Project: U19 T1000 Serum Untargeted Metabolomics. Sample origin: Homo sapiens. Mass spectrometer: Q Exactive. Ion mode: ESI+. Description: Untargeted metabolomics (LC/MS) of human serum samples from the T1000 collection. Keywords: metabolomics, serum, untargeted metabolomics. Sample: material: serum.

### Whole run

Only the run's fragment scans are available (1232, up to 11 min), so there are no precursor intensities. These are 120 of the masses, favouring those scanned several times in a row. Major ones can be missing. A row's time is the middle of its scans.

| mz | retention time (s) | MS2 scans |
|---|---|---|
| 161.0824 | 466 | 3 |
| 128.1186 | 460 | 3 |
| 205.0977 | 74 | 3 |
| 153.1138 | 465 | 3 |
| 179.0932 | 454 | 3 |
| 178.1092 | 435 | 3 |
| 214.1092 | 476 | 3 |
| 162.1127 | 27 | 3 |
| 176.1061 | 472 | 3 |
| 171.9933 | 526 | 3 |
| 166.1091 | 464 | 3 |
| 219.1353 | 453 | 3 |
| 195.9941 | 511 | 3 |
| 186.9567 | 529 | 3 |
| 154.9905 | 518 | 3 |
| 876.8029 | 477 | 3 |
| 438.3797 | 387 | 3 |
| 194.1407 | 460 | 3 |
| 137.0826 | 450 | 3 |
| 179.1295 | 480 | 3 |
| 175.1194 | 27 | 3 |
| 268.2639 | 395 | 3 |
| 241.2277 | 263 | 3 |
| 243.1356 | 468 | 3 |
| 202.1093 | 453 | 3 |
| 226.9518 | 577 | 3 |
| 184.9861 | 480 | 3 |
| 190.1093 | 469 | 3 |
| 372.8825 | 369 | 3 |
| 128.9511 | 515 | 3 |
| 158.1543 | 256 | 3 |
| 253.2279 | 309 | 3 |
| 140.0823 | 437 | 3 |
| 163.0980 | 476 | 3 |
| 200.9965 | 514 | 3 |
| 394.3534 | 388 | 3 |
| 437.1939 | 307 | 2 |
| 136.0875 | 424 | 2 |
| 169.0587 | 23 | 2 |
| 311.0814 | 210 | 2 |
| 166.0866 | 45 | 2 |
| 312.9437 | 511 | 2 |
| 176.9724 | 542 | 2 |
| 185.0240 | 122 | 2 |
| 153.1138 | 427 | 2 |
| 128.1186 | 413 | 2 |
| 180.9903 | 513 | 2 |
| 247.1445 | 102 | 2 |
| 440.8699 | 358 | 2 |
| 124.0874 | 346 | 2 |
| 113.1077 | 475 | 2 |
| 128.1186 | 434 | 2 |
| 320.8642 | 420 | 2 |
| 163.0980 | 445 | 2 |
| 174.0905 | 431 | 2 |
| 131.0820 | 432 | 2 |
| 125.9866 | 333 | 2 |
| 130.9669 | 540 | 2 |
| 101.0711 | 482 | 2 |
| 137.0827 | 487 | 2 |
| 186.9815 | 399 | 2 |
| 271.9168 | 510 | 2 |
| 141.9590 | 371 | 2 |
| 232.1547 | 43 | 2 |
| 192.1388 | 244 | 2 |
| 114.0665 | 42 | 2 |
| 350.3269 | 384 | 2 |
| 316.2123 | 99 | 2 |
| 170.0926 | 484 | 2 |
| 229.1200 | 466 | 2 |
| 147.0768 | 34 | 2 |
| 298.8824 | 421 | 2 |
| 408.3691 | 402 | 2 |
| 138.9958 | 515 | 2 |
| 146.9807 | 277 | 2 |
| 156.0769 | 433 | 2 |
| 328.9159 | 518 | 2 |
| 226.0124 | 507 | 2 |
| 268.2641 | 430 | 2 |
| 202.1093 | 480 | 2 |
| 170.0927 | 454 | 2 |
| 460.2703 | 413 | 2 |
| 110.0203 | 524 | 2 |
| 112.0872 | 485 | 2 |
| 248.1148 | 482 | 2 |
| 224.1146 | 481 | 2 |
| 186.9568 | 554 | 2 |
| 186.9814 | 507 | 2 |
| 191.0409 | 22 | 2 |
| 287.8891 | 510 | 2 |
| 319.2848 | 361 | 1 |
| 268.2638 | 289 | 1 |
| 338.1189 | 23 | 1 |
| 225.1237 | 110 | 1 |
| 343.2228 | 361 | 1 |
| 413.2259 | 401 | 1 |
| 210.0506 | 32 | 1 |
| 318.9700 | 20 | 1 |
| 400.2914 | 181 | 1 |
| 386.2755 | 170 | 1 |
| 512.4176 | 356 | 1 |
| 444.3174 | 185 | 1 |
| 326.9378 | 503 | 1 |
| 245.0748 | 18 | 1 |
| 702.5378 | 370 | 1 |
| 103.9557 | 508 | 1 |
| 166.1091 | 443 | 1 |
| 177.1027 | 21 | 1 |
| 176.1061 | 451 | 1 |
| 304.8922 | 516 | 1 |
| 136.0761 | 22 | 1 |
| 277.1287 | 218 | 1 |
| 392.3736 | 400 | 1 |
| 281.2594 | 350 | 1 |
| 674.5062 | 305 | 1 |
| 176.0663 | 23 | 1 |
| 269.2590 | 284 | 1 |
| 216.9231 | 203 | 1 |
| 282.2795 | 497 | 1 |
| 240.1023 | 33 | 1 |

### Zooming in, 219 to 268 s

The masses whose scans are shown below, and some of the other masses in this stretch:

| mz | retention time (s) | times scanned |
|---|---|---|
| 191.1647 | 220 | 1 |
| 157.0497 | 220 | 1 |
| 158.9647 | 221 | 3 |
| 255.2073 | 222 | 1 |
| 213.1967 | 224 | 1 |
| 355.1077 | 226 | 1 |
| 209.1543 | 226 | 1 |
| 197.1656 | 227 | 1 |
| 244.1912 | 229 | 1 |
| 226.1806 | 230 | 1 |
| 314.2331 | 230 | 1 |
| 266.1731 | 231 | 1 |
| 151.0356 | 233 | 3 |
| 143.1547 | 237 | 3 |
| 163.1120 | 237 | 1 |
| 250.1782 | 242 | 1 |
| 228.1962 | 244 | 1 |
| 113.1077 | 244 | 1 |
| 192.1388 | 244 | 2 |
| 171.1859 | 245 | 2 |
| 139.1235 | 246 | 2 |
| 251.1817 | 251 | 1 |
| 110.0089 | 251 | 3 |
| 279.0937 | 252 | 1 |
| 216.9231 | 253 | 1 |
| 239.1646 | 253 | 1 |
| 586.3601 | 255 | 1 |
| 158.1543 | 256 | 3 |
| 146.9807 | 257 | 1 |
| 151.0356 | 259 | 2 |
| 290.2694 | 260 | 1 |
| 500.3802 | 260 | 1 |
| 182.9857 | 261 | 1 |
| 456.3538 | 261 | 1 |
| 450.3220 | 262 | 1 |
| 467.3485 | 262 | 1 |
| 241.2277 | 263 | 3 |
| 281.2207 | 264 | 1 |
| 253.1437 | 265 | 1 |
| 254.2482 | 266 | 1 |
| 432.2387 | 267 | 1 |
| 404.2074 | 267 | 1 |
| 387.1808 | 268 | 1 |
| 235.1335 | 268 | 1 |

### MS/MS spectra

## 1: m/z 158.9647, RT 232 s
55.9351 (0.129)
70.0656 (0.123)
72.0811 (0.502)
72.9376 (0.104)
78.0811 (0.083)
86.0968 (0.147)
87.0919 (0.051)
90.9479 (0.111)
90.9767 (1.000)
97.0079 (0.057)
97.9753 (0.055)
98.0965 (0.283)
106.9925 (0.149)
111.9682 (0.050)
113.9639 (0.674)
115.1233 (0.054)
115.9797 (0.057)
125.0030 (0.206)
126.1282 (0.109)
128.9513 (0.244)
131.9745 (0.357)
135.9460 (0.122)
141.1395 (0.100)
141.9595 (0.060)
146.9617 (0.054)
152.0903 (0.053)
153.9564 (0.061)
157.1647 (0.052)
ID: Reads as salt cluster ion. This scan alone may not settle the call. Estimated probability 0.78.

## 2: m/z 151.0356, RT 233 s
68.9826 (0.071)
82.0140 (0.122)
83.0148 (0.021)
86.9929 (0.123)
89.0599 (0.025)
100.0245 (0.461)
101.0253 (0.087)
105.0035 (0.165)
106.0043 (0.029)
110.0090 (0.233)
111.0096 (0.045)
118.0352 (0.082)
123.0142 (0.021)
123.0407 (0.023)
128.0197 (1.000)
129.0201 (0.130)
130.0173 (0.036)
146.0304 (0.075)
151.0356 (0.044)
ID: Likely magnesium adduct ion: MgC5H7N2O2+. Estimated probability 0.79.

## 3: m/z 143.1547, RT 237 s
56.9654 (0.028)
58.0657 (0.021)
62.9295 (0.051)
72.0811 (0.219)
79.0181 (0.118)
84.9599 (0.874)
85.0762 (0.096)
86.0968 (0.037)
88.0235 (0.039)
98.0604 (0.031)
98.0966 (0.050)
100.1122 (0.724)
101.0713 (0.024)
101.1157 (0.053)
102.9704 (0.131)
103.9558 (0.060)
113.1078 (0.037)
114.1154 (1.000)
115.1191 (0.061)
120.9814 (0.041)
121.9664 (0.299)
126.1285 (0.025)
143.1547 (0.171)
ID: Likely formula C8H18N2 ([M+H]+, ion C8H19N2+). Estimated probability 0.75.
Assigned peaks: 72.0811: C4H10N+ (loss of C4H9N); 85.0762: C4H9N2+ (loss of C4H10); 98.0966: C6H12N+ (loss of C2H7N); 100.1122: C6H14N+ (loss of C2H5N); 143.1547: C8H19N2+ (precursor)

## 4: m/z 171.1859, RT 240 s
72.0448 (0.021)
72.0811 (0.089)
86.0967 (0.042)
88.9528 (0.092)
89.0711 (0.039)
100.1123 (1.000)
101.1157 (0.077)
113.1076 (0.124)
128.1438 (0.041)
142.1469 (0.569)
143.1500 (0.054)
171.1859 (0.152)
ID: Likely formula C10H22N2 ([M+H]+, ion C10H23N2+). Estimated probability 0.89.
Ranked candidates for C10H22N2 [M+H]+: N,N,N',N'-tetraethylethene-1,2-diamine, CCN(C=CN(CC)CC)CC, p=17%; other, p=83%
Assigned peaks: 72.0811: C4H10N+ (loss of C6H13N); 86.0967: C5H12N+ (loss of C5H11N); 100.1123: C6H14N+ (loss of C4H9N); 113.1076: C6H13N2+ (loss of C4H10); 128.1438: C8H18N+ (loss of C2H5N); 171.1859: C10H23N2+ (precursor)

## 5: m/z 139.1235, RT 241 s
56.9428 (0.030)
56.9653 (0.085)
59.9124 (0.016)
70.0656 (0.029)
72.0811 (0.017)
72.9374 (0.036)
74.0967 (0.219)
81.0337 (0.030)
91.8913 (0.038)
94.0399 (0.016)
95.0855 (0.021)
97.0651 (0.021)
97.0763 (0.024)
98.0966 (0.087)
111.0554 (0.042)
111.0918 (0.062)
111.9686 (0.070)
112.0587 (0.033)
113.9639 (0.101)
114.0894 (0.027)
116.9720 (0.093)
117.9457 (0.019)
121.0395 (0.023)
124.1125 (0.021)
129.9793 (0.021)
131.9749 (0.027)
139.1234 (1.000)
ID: Ion formula probably C8H15N2+. This spectrum alone may not be enough to confirm it.

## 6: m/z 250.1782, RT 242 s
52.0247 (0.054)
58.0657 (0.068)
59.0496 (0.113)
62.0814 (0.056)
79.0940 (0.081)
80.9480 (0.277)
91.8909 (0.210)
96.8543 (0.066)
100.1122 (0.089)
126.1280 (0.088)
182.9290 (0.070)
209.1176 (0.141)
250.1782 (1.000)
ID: Ion formula C13H25NNaO2+; adduct and structure open. Another ion of the same compound would help confirm this.

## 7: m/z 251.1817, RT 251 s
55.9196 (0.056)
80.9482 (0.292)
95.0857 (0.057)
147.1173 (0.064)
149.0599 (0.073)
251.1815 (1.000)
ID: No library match. Formula: undetermined. Fragments with one fitting formula: 147.1173 C11H15+, 95.0857 C7H11+.

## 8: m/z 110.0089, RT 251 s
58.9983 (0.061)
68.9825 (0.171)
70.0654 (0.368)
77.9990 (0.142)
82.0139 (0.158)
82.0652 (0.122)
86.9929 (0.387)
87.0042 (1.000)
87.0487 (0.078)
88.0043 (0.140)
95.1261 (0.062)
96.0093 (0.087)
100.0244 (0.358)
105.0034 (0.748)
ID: Likely magnesium adduct ion: MgC3H4NO2+. Estimated probability 0.78.

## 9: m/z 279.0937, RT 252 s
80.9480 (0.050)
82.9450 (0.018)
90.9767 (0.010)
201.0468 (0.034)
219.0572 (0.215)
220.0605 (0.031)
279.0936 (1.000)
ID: Ion formula probably C18H16OP+.

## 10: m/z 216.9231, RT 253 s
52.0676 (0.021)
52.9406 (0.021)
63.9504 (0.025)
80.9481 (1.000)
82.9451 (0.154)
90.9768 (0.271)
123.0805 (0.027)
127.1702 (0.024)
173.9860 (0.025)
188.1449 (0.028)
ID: Likely salt cluster ion: C2O2ClF3Na3+. Estimated probability 0.97.

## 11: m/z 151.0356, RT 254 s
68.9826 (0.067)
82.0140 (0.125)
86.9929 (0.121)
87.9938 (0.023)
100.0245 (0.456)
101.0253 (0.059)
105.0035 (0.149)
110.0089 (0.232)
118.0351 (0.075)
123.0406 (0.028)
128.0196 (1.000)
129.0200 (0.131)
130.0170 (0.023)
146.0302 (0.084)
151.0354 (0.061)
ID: Likely magnesium adduct ion: MgC5H7N2O2+. Estimated probability 0.79.

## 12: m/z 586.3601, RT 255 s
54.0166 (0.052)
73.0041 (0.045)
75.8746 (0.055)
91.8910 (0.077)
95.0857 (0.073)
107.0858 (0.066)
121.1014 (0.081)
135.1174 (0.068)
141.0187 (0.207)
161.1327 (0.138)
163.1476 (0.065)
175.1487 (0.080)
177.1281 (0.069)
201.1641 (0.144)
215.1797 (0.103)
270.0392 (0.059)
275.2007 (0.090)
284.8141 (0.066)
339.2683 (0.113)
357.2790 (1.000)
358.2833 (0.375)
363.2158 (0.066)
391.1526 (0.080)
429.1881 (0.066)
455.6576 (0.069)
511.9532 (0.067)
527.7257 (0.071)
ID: Tentatively chenodeoxycholoyl-24-O-(beta-glucuronate), CC(CCC(=O)OC1OC(C(=O)O)C(O)C(O)C1O)C1CCC2C3C(O)CC4CC(O)CCC4(C)C3CCC12C or a related isomer (C30H48O10, [M+NH4]+). Estimated probability 0.52. Likely class: Steroids and steroid derivatives.
Ranked candidates for C30H48O10 [M+NH4]+: chenodeoxycholoyl-24-O-(beta-glucuronate), CC(CCC(=O)OC1OC(C(=O)O)C(O)C(O)C1O)C1CCC2C3C(O)CC4CC(O)CCC4(C)C3CCC12C, p=23%; hyodeoxycholate 6-O-(beta-glucuronate), CC(CCC(=O)O)C1CCC2C3CC(OC4OC(C(=O)O)C(O)C(O)C4O)C4CC(O)CCC4(C)C3CCC12C, p=9%; CC(CCC(=O)O)C1CCC2C3C(O)CC4CC(OC5OC(C(=O)O)C(O)C(O)C5O)CCC4(C)C3CCC12C, p=7%; deoxycholic acid 3-glucuronide, CC(CCC(=O)O)C1CCC2C3CCC4CC(OC5OC(C(=O)O)C(O)C(O)C5O)CCC4(C)C3CC(O)C12C, p=5%; deoxycholoyl-24-O-(beta-glucuronate), CC(CCC(=O)OC1OC(C(=O)O)C(O)C(O)C1O)C1CCC2C3CCC4CC(O)CCC4(C)C3CC(O)C12C, p=4%; other, p=52%
Assigned peaks: 95.0857: C7H11+; 107.0858: C8H11+; 121.1014: C9H13+; 135.1174: C10H15+; 141.0187: C6H5O4+; 161.1327: C12H17+; 163.1476: C12H19+; 175.1487: C13H19+; 177.1281: C12H17O+; 201.1641: C15H21+; 215.1797: C16H23+; 270.0392: C14H8NO5+; 275.2007: C18H27O2+; 357.2790: C24H37O2+

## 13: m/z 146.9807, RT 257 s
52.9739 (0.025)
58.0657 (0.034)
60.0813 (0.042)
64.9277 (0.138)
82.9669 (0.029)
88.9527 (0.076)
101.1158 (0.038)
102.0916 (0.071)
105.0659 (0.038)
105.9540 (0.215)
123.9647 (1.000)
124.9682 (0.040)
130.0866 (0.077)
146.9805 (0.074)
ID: Reads as inorganic or metal-containing ion. Estimated probability 0.80.

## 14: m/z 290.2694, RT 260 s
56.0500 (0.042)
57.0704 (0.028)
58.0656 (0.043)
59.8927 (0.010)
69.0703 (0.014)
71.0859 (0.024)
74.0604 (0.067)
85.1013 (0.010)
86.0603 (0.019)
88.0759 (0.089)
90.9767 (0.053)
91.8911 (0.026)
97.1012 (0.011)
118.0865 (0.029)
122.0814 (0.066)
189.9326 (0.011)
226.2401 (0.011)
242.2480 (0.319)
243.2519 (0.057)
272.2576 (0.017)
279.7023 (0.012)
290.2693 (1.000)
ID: Likely formula C16H35NO3 ([M+H]+, ion C16H36NO3+). Estimated probability 0.90. Likely class: Organonitrogen compounds.
Ranked candidates for C16H35NO3 [M+H]+: N,N-bis(2-hydroxyethyl)dodecan-1-amine oxide, CCCCCCCCCCCC[N+]([O-])(CCO)CCO, p=49%; other, p=51%
Assigned peaks: 56.0500: C3H6N+; 57.0704: C4H9+; 58.0656: C3H8N+; 69.0703: C5H9+; 71.0859: C5H11+; 74.0604: C3H8NO+; 86.0603: C4H8NO+; 88.0759: C4H10NO+; 118.0865: C5H12NO2+ (loss of C11H24O); 122.0814: C4H12NO3+ (loss of C12H24); 242.2480: C15H32NO+ (loss of CH4O2); 290.2693: C16H36NO3+ (precursor)

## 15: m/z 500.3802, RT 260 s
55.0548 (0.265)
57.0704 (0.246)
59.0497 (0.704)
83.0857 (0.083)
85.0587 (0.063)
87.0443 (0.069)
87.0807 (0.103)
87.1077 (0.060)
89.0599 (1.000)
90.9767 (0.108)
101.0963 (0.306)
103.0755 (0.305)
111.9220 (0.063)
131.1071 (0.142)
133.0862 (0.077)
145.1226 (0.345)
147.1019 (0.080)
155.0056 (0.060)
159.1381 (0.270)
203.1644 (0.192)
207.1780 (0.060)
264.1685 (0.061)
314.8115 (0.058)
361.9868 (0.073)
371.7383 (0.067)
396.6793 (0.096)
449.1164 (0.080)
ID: Tentatively CCCCOCCOCCOCCOCCOCCOCCOCCOCCOCCCC or a related isomer (C24H50O9, [M+NH4]+). Estimated probability 0.51. Likely class: Organooxygen compounds.
Ranked candidates for C24H50O9 [M+NH4]+: CCCCOCCOCCOCCOCCOCCOCCOCCOCCOCCCC, p=28%; CCCCOCCOCCOCC(C)OCC(C)OCC(C)OCC(C)OCCOCCO (in silico), p=3%; other, p=69%
Assigned peaks: 55.0548: C4H7+; 57.0704: C4H9+; 59.0497: C3H7O+; 83.0857: C6H11+; 87.0443: C4H7O2+; 87.0807: C5H11O+; 89.0599: C4H9O2+; 101.0963: C6H13O+; 103.0755: C5H11O2+; 131.1071: C7H15O2+; 133.0862: C6H13O3+; 145.1226: C8H17O2+; 147.1019: C7H15O3+; 159.1381: C9H19O2+; 203.1644: C11H23O3+

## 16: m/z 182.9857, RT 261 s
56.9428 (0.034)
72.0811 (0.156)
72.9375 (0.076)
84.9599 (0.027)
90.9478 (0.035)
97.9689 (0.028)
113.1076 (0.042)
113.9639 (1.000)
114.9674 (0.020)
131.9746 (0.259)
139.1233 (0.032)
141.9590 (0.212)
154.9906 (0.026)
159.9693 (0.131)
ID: Reads as inorganic or metal-containing ion. Estimated probability 0.80.

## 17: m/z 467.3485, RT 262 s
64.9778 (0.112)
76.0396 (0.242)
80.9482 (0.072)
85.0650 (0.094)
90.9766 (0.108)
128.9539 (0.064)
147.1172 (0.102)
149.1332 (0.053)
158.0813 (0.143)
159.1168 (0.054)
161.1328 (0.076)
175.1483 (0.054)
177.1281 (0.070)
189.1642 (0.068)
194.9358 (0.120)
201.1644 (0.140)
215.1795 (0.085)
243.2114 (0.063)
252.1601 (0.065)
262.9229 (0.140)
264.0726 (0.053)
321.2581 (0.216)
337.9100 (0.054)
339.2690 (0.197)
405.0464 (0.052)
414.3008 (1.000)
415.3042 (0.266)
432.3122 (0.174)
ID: Likely Glycoursodeoxycholic acid, CC(CCC(=O)NCC(=O)O)C1CCC2C3C(O)CC4CC(O)CCC4(C)C3CCC12C or a close isomer (C26H43NO5, [M+NH4]+). Estimated probability 0.82. Likely class: Steroids and steroid derivatives.
Assigned peaks: 76.0396: C2H6NO2+; 85.0650: C5H9O+; 147.1172: C11H15+; 149.1332: C11H17+; 158.0813: C7H12NO3+; 159.1168: C12H15+; 161.1328: C12H17+; 175.1483: C13H19+; 177.1281: C12H17O+; 189.1642: C14H21+; 201.1644: C15H21+; 215.1795: C16H23+; 243.2114: C18H27+; 252.1601: C14H22NO3+; 321.2581: C24H33+; 339.2690: C24H35O+; 414.3008: C26H40NO3+ (loss of 2 H2O + NH3); 432.3122: C26H42NO4+ (loss of H2O + NH3)

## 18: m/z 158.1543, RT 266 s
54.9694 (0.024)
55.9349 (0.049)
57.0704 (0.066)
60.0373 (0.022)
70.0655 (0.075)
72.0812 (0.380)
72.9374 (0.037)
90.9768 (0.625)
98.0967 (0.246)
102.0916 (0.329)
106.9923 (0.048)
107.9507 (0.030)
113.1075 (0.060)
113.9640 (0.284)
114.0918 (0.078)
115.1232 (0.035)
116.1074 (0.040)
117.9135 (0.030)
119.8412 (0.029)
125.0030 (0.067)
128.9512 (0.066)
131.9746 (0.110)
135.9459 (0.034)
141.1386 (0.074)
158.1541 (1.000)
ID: Likely formula C9H19NO ([M+H]+, ion C9H20NO+).

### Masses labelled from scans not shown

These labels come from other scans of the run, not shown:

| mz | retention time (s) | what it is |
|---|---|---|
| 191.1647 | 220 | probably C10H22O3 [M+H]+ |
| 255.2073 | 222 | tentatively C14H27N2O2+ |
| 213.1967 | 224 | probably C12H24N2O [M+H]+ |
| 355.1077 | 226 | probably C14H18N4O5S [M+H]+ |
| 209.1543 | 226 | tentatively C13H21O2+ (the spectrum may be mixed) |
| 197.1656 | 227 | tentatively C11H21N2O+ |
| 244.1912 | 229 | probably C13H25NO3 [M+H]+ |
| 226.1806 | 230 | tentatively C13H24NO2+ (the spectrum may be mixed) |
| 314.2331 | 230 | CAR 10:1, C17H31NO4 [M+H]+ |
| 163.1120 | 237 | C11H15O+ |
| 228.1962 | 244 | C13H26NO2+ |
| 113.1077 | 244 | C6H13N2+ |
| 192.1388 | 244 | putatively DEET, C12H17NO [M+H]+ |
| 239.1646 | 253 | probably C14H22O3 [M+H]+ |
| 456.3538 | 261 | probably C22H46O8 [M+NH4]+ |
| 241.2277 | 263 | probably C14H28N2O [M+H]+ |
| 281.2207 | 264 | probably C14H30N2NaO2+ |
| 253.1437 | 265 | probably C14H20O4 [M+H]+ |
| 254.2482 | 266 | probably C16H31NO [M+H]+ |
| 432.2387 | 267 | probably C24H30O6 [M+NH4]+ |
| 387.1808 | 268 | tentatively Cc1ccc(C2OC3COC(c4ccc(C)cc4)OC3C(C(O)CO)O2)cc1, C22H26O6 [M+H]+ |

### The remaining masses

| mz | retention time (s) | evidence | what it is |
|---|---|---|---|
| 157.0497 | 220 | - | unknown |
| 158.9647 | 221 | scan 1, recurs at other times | probably a salt cluster ion (perhaps background, or a peak's tail) |
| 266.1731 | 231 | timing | probably [M+Na]+ of the molecule that gives 244.1912 (C13H25NO3) |
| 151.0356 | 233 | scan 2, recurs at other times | probably a magnesium adduct ion (perhaps background, or a peak's tail) |
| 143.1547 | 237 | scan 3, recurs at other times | probably C8H18N2 [M+H]+ (perhaps background, or a peak's tail) |
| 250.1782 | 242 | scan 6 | probably C13H25NNaO2+ |
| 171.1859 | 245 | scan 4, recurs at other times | probably C10H22N2 [M+H]+ (perhaps background, or a peak's tail) |
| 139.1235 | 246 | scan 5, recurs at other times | tentatively C8H15N2+ (perhaps background, or a peak's tail) |
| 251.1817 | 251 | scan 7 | unknown |
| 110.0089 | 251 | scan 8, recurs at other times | probably a magnesium adduct ion (perhaps background, or a peak's tail) |
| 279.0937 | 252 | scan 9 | tentatively C18H16OP+ |
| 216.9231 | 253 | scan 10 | probably a salt cluster ion |
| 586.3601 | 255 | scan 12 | tentatively chenodeoxycholoyl-24-O-(beta-glucuronate) or an isomer, C30H48O10 [M+NH4]+ |
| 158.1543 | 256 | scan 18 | probably C9H19NO [M+H]+ |
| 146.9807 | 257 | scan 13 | probably an inorganic or metal-containing ion |
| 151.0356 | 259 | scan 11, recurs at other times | probably a magnesium adduct ion (perhaps background, or a peak's tail) |
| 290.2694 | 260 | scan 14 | probably C16H35NO3 [M+H]+ |
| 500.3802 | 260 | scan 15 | tentatively CCCCOCCOCCOCCOCCOCCOCCOCCOCCOCCCC or an isomer, C24H50O9 [M+NH4]+, usually a lab contaminant |
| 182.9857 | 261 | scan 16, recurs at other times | probably an inorganic or metal-containing ion (perhaps background, or a peak's tail) |
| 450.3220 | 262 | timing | probably [M+H]+ of the molecule that gives 467.3485 (likely Glycoursodeoxycholic acid or an isomer) |
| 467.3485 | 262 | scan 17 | likely Glycoursodeoxycholic acid or an isomer, C26H43NO5 [M+NH4]+ |
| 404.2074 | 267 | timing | probably [M+NH4]+ of the molecule that gives 387.1808 (C22H26O6) |
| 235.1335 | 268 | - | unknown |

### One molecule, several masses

- At 229 s, 2 masses probably come from one molecule, C13H25NO3: 244.1912 [M+H]+ and 266.1731 [M+Na]+.
- At 262 s, 2 masses probably come from one molecule, likely Glycoursodeoxycholic acid or an isomer (C26H43NO5): 467.3485 [M+NH4]+ and 450.3220 [M+H]+.
- At 268 s, 2 masses probably come from one molecule, tentatively Cc1ccc(C2OC3COC(c4ccc(C)cc4)OC3C(C(O)CO)O2)cc1 (C22H26O6): 387.1808 [M+H]+ and 404.2074 [M+NH4]+.